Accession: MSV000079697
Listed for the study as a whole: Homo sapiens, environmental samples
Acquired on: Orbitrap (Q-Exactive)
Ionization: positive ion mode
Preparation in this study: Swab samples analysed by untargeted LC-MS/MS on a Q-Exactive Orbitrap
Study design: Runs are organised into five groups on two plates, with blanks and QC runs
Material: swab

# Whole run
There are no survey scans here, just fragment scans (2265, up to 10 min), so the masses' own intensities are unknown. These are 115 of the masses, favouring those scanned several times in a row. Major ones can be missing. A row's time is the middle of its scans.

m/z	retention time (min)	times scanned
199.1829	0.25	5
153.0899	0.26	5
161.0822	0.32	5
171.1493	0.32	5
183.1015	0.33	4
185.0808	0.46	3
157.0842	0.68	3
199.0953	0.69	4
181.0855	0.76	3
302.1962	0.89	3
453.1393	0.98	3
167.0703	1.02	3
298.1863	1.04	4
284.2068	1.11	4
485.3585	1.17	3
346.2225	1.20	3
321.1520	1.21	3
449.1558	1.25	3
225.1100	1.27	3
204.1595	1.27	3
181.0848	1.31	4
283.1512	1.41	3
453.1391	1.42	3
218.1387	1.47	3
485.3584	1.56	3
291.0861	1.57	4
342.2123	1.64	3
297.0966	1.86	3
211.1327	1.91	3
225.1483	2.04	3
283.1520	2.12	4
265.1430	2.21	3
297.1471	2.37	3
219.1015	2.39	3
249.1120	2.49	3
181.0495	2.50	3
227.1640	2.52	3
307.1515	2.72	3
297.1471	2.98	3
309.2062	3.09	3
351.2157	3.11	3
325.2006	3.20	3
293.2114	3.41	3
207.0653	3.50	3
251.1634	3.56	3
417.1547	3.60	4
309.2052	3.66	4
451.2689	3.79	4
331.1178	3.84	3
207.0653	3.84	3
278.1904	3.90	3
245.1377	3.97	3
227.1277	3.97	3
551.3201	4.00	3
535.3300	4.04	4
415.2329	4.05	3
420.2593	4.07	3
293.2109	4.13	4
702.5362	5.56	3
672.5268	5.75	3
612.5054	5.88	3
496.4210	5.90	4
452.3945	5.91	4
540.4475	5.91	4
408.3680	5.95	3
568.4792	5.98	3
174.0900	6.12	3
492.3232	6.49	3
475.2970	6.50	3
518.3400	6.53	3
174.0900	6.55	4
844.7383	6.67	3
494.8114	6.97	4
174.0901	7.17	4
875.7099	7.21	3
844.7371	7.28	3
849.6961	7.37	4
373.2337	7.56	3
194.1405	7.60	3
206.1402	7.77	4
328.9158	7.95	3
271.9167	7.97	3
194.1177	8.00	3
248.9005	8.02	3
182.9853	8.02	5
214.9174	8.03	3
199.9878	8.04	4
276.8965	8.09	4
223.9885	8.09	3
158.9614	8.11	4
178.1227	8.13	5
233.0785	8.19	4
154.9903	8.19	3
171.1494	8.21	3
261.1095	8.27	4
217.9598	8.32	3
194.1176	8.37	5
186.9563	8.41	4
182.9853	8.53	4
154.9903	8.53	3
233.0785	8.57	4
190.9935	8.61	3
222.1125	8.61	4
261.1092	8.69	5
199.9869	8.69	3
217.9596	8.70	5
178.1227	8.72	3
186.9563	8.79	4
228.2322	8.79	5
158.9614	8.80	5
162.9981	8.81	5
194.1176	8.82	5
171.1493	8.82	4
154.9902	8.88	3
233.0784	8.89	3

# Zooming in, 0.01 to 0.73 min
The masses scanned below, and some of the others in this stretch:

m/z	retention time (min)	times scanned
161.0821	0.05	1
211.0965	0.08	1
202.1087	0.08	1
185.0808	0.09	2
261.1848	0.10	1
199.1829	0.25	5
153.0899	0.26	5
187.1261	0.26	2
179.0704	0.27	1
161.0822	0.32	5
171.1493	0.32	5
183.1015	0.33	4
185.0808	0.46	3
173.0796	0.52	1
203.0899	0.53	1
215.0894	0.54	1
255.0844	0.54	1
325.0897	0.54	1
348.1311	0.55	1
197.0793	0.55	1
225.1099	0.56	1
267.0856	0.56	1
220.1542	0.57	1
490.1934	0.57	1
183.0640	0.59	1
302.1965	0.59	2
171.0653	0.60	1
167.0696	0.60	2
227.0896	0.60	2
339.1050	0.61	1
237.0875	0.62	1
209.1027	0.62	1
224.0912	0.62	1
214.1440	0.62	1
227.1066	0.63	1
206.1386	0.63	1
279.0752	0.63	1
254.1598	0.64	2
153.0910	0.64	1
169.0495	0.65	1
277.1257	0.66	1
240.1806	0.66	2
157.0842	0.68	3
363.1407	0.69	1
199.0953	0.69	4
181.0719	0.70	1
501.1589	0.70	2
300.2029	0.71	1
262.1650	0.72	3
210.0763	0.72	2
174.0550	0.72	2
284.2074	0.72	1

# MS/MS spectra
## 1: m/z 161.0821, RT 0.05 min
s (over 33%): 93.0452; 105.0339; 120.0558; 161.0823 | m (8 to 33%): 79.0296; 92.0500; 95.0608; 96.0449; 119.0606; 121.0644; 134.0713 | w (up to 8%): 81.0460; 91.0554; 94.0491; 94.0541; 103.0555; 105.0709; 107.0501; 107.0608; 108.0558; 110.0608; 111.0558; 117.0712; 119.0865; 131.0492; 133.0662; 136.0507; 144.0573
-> The ion is C8H9N4+.
Peaks:
79.0296 C4H3N2+ (loss of C4H6N2)
92.0500 C6H6N+ (loss of C2H3N3)
93.0452 C5H5N2+ (loss of C3H4N2)
95.0608 C5H7N2+ (loss of C3H2N2)
107.0608 C6H7N2+ (loss of C2H2N2)
108.0558 C5H6N3+ (loss of C3H3N)
119.0606 C7H7N2+ (loss of CH2N2)
120.0558 C6H6N3+ (loss of C2H3N)
121.0644 C6H7N3+•
134.0713 C7H8N3+ (loss of HCN)
161.0823 C8H9N4+ precursor

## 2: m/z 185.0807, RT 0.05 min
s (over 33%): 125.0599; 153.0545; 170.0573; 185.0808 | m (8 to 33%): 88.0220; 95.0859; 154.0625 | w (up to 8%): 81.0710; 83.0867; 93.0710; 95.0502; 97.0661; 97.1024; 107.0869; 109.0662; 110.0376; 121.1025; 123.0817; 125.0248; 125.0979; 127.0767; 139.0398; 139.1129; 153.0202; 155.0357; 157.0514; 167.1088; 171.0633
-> Ion C9H13O4+, likely [M+H]+ of C9H12O4; structure open.
Peaks:
95.0859 C7H11+ (loss of C2H2O4)
125.0599 C7H9O2+ (loss of C2H4O2)
153.0545 C8H9O3+ (loss of CH4O)
154.0625 C8H10O3+•
170.0573 C8H10O4+•
185.0808 C9H13O4+ precursor

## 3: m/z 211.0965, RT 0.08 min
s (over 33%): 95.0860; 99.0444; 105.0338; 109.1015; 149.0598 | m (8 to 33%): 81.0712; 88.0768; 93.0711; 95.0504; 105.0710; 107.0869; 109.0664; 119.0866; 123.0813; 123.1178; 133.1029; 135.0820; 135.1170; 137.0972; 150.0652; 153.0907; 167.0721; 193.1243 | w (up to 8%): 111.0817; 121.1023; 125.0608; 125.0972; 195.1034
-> The ion is C11H15O4+.
Peaks:
95.0860 C7H11+
99.0444 C5H7O2+
105.0338 C7H5O+
109.1015 C8H13+
123.0813 C8H11O+ (loss of C3H4O3)
123.1178 C9H15+ (loss of C2O4)
137.0972 C9H13O+ (loss of C2H2O3)
149.0598 C9H9O2+ (loss of C2H6O2)
153.0907 C9H13O2+ (loss of C2H2O2)
Chance of each structure for C11H14O4 [M+H]+:
2-(2-Hydroxyethoxy)ethyl benzoate, O=C(OCCOCCO)c1ccccc1, p=0.16
other, p=0.84

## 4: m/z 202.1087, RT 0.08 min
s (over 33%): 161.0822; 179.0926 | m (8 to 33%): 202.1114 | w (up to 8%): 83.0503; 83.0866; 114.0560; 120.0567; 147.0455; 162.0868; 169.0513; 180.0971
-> The ion is C10H12N5+.
Peaks:
120.0567 C6H6N3+ (loss of C4H6N2)
161.0822 C8H9N4+ (loss of C2H3N)

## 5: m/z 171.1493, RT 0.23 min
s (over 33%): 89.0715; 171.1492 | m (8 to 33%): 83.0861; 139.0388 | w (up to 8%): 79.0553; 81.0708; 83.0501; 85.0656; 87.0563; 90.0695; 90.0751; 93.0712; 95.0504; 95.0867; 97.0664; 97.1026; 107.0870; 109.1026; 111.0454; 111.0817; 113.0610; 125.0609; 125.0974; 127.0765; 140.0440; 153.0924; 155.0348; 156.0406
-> Ion C9H19N2O+, likely [M+H]+ of C9H18N2O; structure open.
Peaks:
83.0501 C5H7O+ (loss of C4H12N2)
83.0861 C6H11+ (loss of C3H8N2O)
89.0715 C3H9N2O+ (loss of C6H10)
171.1492 C9H19N2O+ precursor
Chance of each structure for C9H18N2O [M+H]+:
3-Cyclohexyl-1,1-dimethylurea, CN(C)C(=O)NC1CCCCC1, p=0.25
1-Cyclohexyl-3-ethylurea, CCNC(=O)NC1CCCCC1, p=0.05
other, p=0.70

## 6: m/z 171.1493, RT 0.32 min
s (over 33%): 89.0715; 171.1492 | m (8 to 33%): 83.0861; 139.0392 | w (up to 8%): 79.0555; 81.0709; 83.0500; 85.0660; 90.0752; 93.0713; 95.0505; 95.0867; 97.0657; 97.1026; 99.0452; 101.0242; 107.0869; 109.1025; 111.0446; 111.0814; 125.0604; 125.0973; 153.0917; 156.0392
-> Ion C9H19N2O+, likely [M+H]+ of C9H18N2O; structure open.
Peaks:
83.0861 C6H11+ (loss of C3H8N2O)
89.0715 C3H9N2O+ (loss of C6H10)
171.1492 C9H19N2O+ precursor
Chance of each structure for C9H18N2O [M+H]+:
3-Cyclohexyl-1,1-dimethylurea, CN(C)C(=O)NC1CCCCC1, p=0.25
1-Cyclohexyl-3-ethylurea, CCNC(=O)NC1CCCCC1, p=0.05
other, p=0.70

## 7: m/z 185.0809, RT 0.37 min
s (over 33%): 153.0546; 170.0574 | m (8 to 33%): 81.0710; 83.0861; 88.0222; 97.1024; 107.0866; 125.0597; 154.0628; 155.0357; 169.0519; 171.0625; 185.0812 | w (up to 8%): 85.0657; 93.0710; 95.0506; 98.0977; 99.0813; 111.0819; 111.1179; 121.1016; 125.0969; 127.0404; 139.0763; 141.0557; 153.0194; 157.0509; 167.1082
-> Ion C9H13O4+, likely [M+H]+ of C9H12O4; structure open. Class: Phenols.
Peaks:
83.0861 C6H11+
107.0866 C8H11+ (loss of CH2O4)
125.0597 C7H9O2+ (loss of C2H4O2)
141.0557 C7H9O3+ (loss of C2H4O)
153.0546 C8H9O3+ (loss of CH4O)
154.0628 C8H10O3+•
170.0574 C8H10O4+•
185.0812 C9H13O4+ precursor

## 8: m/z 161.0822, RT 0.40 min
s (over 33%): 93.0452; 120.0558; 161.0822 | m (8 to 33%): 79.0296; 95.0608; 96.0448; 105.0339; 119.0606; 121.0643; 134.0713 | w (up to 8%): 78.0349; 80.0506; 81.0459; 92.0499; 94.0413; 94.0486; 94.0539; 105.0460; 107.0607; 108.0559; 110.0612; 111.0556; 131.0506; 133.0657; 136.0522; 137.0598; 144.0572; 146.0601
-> The ion is C8H9N4+.
Peaks:
79.0296 C4H3N2+ (loss of C4H6N2)
92.0499 C6H6N+ (loss of C2H3N3)
93.0452 C5H5N2+ (loss of C3H4N2)
95.0608 C5H7N2+ (loss of C3H2N2)
107.0607 C6H7N2+ (loss of C2H2N2)
108.0559 C5H6N3+ (loss of C3H3N)
119.0606 C7H7N2+ (loss of CH2N2)
120.0558 C6H6N3+ (loss of C2H3N)
121.0643 C6H7N3+•
134.0713 C7H8N3+ (loss of HCN)
161.0822 C8H9N4+ precursor

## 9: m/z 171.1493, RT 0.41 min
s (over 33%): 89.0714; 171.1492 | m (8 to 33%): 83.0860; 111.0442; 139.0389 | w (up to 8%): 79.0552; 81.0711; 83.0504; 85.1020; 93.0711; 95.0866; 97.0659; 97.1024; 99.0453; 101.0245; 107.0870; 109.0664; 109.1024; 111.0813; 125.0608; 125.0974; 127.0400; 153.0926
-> Ion C9H19N2O+, likely [M+H]+ of C9H18N2O; structure open.
Peaks:
83.0860 C6H11+ (loss of C3H8N2O)
89.0714 C3H9N2O+ (loss of C6H10)
95.0866 C7H11+ (loss of C2H8N2O)
171.1492 C9H19N2O+ precursor
Chance of each structure for C9H18N2O [M+H]+:
3-Cyclohexyl-1,1-dimethylurea, CN(C)C(=O)NC1CCCCC1, p=0.25
1-Cyclohexyl-3-ethylurea, CCNC(=O)NC1CCCCC1, p=0.05
other, p=0.70

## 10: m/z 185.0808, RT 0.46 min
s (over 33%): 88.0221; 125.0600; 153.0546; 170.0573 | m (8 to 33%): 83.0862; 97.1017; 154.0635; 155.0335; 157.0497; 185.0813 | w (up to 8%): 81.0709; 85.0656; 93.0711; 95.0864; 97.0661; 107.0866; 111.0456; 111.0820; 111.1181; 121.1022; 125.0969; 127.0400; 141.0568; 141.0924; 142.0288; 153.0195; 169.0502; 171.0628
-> Ion C9H13O4+, likely [M+H]+ of C9H12O4; structure open. Class: Phenols.
Peaks:
83.0862 C6H11+
95.0864 C7H11+ (loss of C2H2O4)
97.1017 C7H13+ (loss of C2O4)
107.0866 C8H11+ (loss of CH2O4)
125.0600 C7H9O2+ (loss of C2H4O2)
127.0400 C6H7O3+ (loss of C3H6O)
153.0546 C8H9O3+ (loss of CH4O)
154.0635 C8H10O3+•
155.0335 C7H7O4+ (loss of C2H6)
157.0497 C7H9O4+ (loss of C2H4)
169.0502 C8H9O4+ (loss of CH4)
170.0573 C8H10O4+•
185.0813 C9H13O4+ precursor

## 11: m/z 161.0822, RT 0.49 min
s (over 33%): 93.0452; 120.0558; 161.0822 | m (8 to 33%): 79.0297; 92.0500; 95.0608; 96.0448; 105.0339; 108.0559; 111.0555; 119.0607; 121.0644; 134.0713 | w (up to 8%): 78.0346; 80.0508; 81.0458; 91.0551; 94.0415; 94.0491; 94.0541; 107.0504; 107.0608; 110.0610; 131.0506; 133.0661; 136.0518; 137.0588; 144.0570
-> The ion is C8H9N4+.
Peaks:
79.0297 C4H3N2+ (loss of C4H6N2)
92.0500 C6H6N+ (loss of C2H3N3)
93.0452 C5H5N2+ (loss of C3H4N2)
95.0608 C5H7N2+ (loss of C3H2N2)
107.0608 C6H7N2+ (loss of C2H2N2)
108.0559 C5H6N3+ (loss of C3H3N)
119.0607 C7H7N2+ (loss of CH2N2)
120.0558 C6H6N3+ (loss of C2H3N)
121.0644 C6H7N3+•
134.0713 C7H8N3+ (loss of HCN)
161.0822 C8H9N4+ precursor

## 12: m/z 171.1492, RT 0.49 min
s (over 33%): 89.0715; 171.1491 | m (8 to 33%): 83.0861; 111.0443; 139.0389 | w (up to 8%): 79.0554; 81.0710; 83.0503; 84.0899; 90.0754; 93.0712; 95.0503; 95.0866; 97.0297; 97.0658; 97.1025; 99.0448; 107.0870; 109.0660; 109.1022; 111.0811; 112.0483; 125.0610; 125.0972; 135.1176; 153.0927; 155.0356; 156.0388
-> Ion C9H19N2O+, likely [M+H]+ of C9H18N2O; structure open.
Peaks:
83.0861 C6H11+ (loss of C3H8N2O)
89.0715 C3H9N2O+ (loss of C6H10)
95.0866 C7H11+ (loss of C2H8N2O)
111.0811 C7H11O+ (loss of C2H8N2)
171.1491 C9H19N2O+ precursor
Chance of each structure for C9H18N2O [M+H]+:
3-Cyclohexyl-1,1-dimethylurea, CN(C)C(=O)NC1CCCCC1, p=0.25
1-Cyclohexyl-3-ethylurea, CCNC(=O)NC1CCCCC1, p=0.05
other, p=0.70

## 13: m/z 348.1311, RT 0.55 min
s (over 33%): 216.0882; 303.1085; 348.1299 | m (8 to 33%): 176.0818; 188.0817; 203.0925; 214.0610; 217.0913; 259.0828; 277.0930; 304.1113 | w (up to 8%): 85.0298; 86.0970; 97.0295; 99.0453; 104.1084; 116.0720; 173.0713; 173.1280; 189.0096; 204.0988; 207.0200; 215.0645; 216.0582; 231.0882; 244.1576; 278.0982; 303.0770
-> [M+H]+ of C15H17N5O5: Kinetin Riboside, OCC1OC(n2cnc3c(NCc4ccco4)ncnc32)C(O)C1O, or an isomer much like it.
Peaks:
86.0970 C5H12N+
176.0818 C9H10N3O+
188.0817 C10H10N3O+
214.0610 C11H8N3O2+
216.0882 C10H10N5O+
231.0882 C11H11N4O2+
259.0828 C12H11N4O3+ (loss of C3H7NO2)
277.0930 C12H13N4O4+ (loss of C3H5NO)
303.1085 C14H15N4O4+ (loss of CH3NO)
348.1299 C15H18N5O5+ precursor
Chance of each structure for C15H17N5O5 [M+H]+:
Kinetin Riboside, OCC1OC(n2cnc3c(NCc4ccco4)ncnc32)C(O)C1O, p=0.48
CC#Cc1nc(N)c2c(C(N)=O)cn(C3OC(CO)C(O)C3O)c2n1, p=0.06
other, p=0.46

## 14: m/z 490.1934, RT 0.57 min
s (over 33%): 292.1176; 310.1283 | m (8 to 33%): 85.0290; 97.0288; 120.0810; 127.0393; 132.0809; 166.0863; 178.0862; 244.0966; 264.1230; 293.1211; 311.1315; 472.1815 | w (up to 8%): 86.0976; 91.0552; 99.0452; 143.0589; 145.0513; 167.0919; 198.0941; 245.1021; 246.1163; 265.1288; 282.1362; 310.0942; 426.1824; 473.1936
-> Ion C21H32NO12+, likely [M+H]+ of C21H31NO12; structure open. Class: Carboxylic acids and derivatives.
Peaks:
85.0290 C4H5O2+
97.0288 C5H5O2+
120.0810 C8H10N+
127.0393 C6H7O3+
132.0809 C9H10N+
166.0863 C9H12NO2+
178.0862 C10H12NO2+
244.0966 C14H14NO3+
264.1230 C14H18NO4+
292.1176 C15H18NO5+
310.1283 C15H20NO6+
472.1815 C21H30NO11+ (loss of H2O)
Chance of each structure for C21H31NO12 [M+H]+:
O=C(O)C(Cc1ccccc1)NCC1(O)OCC(O)C(OC2OC(CO)C(O)C(O)C2O)C1O, p=0.24
O=C(O)C(Cc1ccccc1)NCC1(O)OC(CO)C(OC2OC(CO)C(O)C(O)C2O)C1O (in silico), p=0.06
other, p=0.70

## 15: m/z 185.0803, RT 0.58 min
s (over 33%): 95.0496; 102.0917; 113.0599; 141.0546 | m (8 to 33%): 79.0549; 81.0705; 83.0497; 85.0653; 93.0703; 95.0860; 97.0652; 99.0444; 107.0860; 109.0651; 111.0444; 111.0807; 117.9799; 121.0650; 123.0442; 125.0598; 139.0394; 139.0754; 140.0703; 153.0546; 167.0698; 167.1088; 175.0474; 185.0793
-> Ion C9H13O4+, likely [M+H]+ of C9H12O4; structure open.
Peaks:
79.0549 C6H7+
81.0705 C6H9+
83.0497 C5H7O+
85.0653 C5H9O+
93.0703 C7H9+ (loss of C2H4O4)
95.0496 C6H7O+ (loss of C3H6O3)
95.0860 C7H11+ (loss of C2H2O4)
97.0652 C6H9O+ (loss of C3H4O3)
99.0444 C5H7O2+ (loss of C4H6O2)
107.0860 C8H11+ (loss of CH2O4)
109.0651 C7H9O+ (loss of C2H4O3)
111.0444 C6H7O2+ (loss of C3H6O2)
111.0807 C7H11O+ (loss of C2H2O3)
113.0599 C6H9O2+ (loss of C3H4O2)
121.0650 C8H9O+ (loss of CH2O2 + H2O)
123.0442 C7H7O2+ (loss of C2H6O2)
125.0598 C7H9O2+ (loss of C2H4O2)
139.0394 C7H7O3+ (loss of C2H6O)
139.0754 C8H11O2+ (loss of CH2O2)
141.0546 C7H9O3+ (loss of C2H4O)
153.0546 C8H9O3+ (loss of CH4O)
167.0698 C9H11O3+ (loss of H2O)
185.0793 C9H13O4+ precursor

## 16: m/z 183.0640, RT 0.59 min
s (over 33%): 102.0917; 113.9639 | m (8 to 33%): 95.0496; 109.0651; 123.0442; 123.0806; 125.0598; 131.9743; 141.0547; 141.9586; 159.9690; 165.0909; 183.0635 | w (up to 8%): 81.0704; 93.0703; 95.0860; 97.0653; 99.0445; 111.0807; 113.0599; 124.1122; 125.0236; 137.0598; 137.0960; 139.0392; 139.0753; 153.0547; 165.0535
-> The ion is C9H11O4+. Much of the strong signal is not assigned to this ion.

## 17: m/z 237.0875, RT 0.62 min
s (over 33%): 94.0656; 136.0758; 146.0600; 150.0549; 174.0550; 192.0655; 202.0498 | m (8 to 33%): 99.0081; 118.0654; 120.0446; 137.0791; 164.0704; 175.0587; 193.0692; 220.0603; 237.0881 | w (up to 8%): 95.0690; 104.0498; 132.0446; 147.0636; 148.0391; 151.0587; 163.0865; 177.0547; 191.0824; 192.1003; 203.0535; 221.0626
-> Neutral formula C11H12N2O4 ([M+H]+); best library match Formylkynurenine, SMILES NC(CC(=O)c1ccccc1NC=O)C(=O)O. Compound class: Organic oxygen compounds > Organooxygen compounds.
Peaks:
94.0656 C6H8N+
99.0081 C4H3O3+
104.0498 C7H6N+
118.0654 C8H8N+
120.0446 C7H6NO+
132.0446 C8H6NO+
136.0758 C8H10NO+
146.0600 C9H8NO+ (loss of C2H5NO3)
148.0391 C8H6NO2+ (loss of C3H7NO2)
150.0549 C8H8NO2+ (loss of C3H5NO2)
163.0865 C9H11N2O+ (loss of C2H2O3)
164.0704 C9H10NO2+ (loss of C2H3NO2)
174.0550 C10H8NO2+ (loss of CH5NO2)
191.0824 C10H11N2O2+ (loss of CH2O2)
192.0655 C10H10NO3+ (loss of CH3NO)
202.0498 C11H8NO3+ (loss of H2O + NH3)
220.0603 C11H10NO4+ (loss of NH3)
237.0881 C11H13N2O4+ precursor

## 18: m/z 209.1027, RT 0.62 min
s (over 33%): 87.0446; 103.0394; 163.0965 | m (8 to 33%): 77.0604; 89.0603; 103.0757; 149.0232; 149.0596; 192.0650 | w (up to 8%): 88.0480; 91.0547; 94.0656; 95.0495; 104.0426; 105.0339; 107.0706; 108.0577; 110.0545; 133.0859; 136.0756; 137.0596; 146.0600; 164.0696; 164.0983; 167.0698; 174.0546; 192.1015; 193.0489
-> The ion is C8H17O6+.
Peaks:
77.0604 C3H9O2+
87.0446 C4H7O2+
89.0603 C4H9O2+
91.0547 C7H7+
95.0495 C6H7O+
103.0394 C4H7O3+
103.0757 C5H11O2+
105.0339 C7H5O+
107.0706 C4H11O3+
133.0859 C6H13O3+ (loss of C2H4O3)
137.0596 C8H9O2+
163.0965 C7H15O4+ (loss of CH2O2)

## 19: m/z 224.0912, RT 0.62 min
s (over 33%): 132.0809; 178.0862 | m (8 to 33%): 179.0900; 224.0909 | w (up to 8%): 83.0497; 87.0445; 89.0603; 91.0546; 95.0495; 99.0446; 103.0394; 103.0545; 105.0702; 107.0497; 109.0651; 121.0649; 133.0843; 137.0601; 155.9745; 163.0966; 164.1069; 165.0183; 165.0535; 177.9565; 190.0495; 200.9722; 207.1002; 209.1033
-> Ion C11H14NO4+, likely [M+H]+ of C11H13NO4; structure open. Class: Carboxylic acids and derivatives.
Peaks:
87.0445 C4H7O2+
95.0495 C6H7O+
103.0394 C4H7O3+
105.0702 C8H9+
132.0809 C9H10N+ (loss of C2H4O4)
178.0862 C10H12NO2+ (loss of CH2O2)
190.0495 C10H8NO3+
224.0909 C11H14NO4+ precursor
Chance of each structure for C11H13NO4 [M+H]+:
2-(carboxymethylamino)-3-phenylpropanoic acid, O=C(O)CNC(Cc1ccccc1)C(=O)O, p=0.11
other, p=0.89

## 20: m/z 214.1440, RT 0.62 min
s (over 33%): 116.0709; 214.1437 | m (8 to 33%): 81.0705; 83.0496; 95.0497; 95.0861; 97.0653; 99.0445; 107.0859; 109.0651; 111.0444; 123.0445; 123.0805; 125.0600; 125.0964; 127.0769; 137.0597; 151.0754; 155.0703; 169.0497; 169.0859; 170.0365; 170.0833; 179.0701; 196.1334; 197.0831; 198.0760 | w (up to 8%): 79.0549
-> The ion is C11H20NO3+.
Peaks:
79.0549 C6H7+
81.0705 C6H9+
83.0496 C5H7O+
95.0497 C6H7O+
95.0861 C7H11+
97.0653 C6H9O+
99.0445 C5H7O2+
107.0859 C8H11+
109.0651 C7H9O+
111.0444 C6H7O2+
123.0805 C8H11O+ (loss of C3H9NO2)
125.0600 C7H9O2+ (loss of C4H11NO)
125.0964 C8H13O+ (loss of C3H7NO2)
137.0597 C8H9O2+
151.0754 C9H11O2+
155.0703 C8H11O3+ (loss of C3H9N)
169.0859 C9H13O3+ (loss of C2H7N)
196.1334 C11H18NO2+ (loss of H2O)
214.1437 C11H20NO3+ precursor

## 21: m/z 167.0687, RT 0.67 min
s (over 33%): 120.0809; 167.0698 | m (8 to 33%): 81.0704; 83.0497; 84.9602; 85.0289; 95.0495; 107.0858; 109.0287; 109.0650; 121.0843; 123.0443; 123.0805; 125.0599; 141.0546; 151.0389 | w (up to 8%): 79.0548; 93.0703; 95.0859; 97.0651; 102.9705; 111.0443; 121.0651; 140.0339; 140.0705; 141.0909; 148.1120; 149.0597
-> By mass alone: 141.0546 C7H9O3+, 125.0599 C7H9O2+, 123.0805 C8H11O+, 123.0443 C7H7O2+, 121.0651 C8H9O+, 111.0443 C6H7O2+, 109.0650 C7H9O+, 109.0287 C6H5O2+, 107.0858 C8H11+, 97.0651 C6H9O+, 95.0859 C7H11+, 95.0495 C6H7O+, 93.0703 C7H9+, 85.0289 C4H5O2+, 83.0497 C5H7O+, 81.0704 C6H9+. No confident formula. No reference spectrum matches.

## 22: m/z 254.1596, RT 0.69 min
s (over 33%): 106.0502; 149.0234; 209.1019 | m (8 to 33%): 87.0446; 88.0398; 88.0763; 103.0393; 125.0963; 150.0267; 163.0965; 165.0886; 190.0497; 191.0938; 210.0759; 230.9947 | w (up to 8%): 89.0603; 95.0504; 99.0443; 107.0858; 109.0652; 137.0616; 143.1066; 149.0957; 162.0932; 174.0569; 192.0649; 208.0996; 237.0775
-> The ion is C10H24NO6+. A better scan would help confirm this.
Peaks:
87.0446 C4H7O2+
89.0603 C4H9O2+
99.0443 C5H7O2+
103.0393 C4H7O3+
107.0858 C8H11+
109.0652 C7H9O+
125.0963 C8H13O+
143.1066 C8H15O2+
163.0965 C7H15O4+ (loss of C3H9NO2)
209.1019 C8H17O6+ (loss of C2H7N)

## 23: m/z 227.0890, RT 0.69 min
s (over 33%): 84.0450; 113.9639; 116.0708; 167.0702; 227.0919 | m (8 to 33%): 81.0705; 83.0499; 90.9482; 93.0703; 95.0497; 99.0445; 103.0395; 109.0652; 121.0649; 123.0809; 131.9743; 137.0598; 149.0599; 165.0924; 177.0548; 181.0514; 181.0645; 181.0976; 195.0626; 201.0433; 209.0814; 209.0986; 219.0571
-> Mass differences fit CH4O to 195.0626. By mass alone: 116.0708 C5H10NO2+, 103.0395 C4H7O3+, 99.0445 C5H7O2+, 84.0450 C4H6NO+, 83.0499 C5H7O+, 81.0705 C6H9+. No confident formula. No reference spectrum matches.

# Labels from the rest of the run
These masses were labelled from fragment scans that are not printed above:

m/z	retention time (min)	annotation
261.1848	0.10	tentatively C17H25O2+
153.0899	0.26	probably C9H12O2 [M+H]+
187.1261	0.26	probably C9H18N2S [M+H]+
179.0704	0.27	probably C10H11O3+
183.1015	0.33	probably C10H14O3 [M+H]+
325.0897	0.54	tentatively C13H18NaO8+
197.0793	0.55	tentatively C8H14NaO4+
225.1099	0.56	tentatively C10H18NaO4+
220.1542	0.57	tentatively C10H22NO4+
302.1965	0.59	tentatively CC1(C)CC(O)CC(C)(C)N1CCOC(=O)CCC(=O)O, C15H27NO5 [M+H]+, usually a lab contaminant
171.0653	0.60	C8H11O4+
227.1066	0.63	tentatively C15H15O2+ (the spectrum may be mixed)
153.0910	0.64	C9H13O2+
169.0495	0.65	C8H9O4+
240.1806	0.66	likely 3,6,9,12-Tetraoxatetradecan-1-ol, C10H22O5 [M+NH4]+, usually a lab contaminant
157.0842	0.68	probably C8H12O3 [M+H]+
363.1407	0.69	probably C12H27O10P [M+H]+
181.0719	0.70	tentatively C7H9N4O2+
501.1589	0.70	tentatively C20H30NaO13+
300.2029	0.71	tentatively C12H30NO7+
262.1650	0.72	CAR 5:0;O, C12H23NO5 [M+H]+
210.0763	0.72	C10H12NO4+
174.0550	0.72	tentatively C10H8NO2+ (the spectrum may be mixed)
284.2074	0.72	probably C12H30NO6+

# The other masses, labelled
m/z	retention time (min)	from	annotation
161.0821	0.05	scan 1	C8H9N4+
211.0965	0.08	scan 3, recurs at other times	C11H15O4+ (perhaps background, or a peak's tail)
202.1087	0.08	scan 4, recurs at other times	C10H12N5+ (perhaps background, or a peak's tail)
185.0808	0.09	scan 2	probably C9H12O4 [M+H]+
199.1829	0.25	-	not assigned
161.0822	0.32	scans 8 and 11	C8H9N4+
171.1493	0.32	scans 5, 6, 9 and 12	probably C9H18N2O [M+H]+
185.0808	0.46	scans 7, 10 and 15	probably C9H12O4 [M+H]+
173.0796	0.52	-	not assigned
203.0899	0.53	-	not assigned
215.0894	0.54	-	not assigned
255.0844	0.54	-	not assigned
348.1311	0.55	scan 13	Kinetin Riboside or an isomer, C15H17N5O5 [M+H]+
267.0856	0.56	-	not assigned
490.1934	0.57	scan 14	probably C21H31NO12 [M+H]+
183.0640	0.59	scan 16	probably C9H11O4+ (the spectrum may be mixed)
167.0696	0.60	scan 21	not assigned
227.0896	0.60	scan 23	not assigned
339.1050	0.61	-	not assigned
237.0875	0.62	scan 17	putatively Formylkynurenine, C11H12N2O4 [M+H]+
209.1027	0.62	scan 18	C8H17O6+
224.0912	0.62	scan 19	probably C11H13NO4 [M+H]+
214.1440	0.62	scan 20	C11H20NO3+
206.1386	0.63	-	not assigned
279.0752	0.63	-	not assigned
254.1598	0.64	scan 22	probably C10H24NO6+
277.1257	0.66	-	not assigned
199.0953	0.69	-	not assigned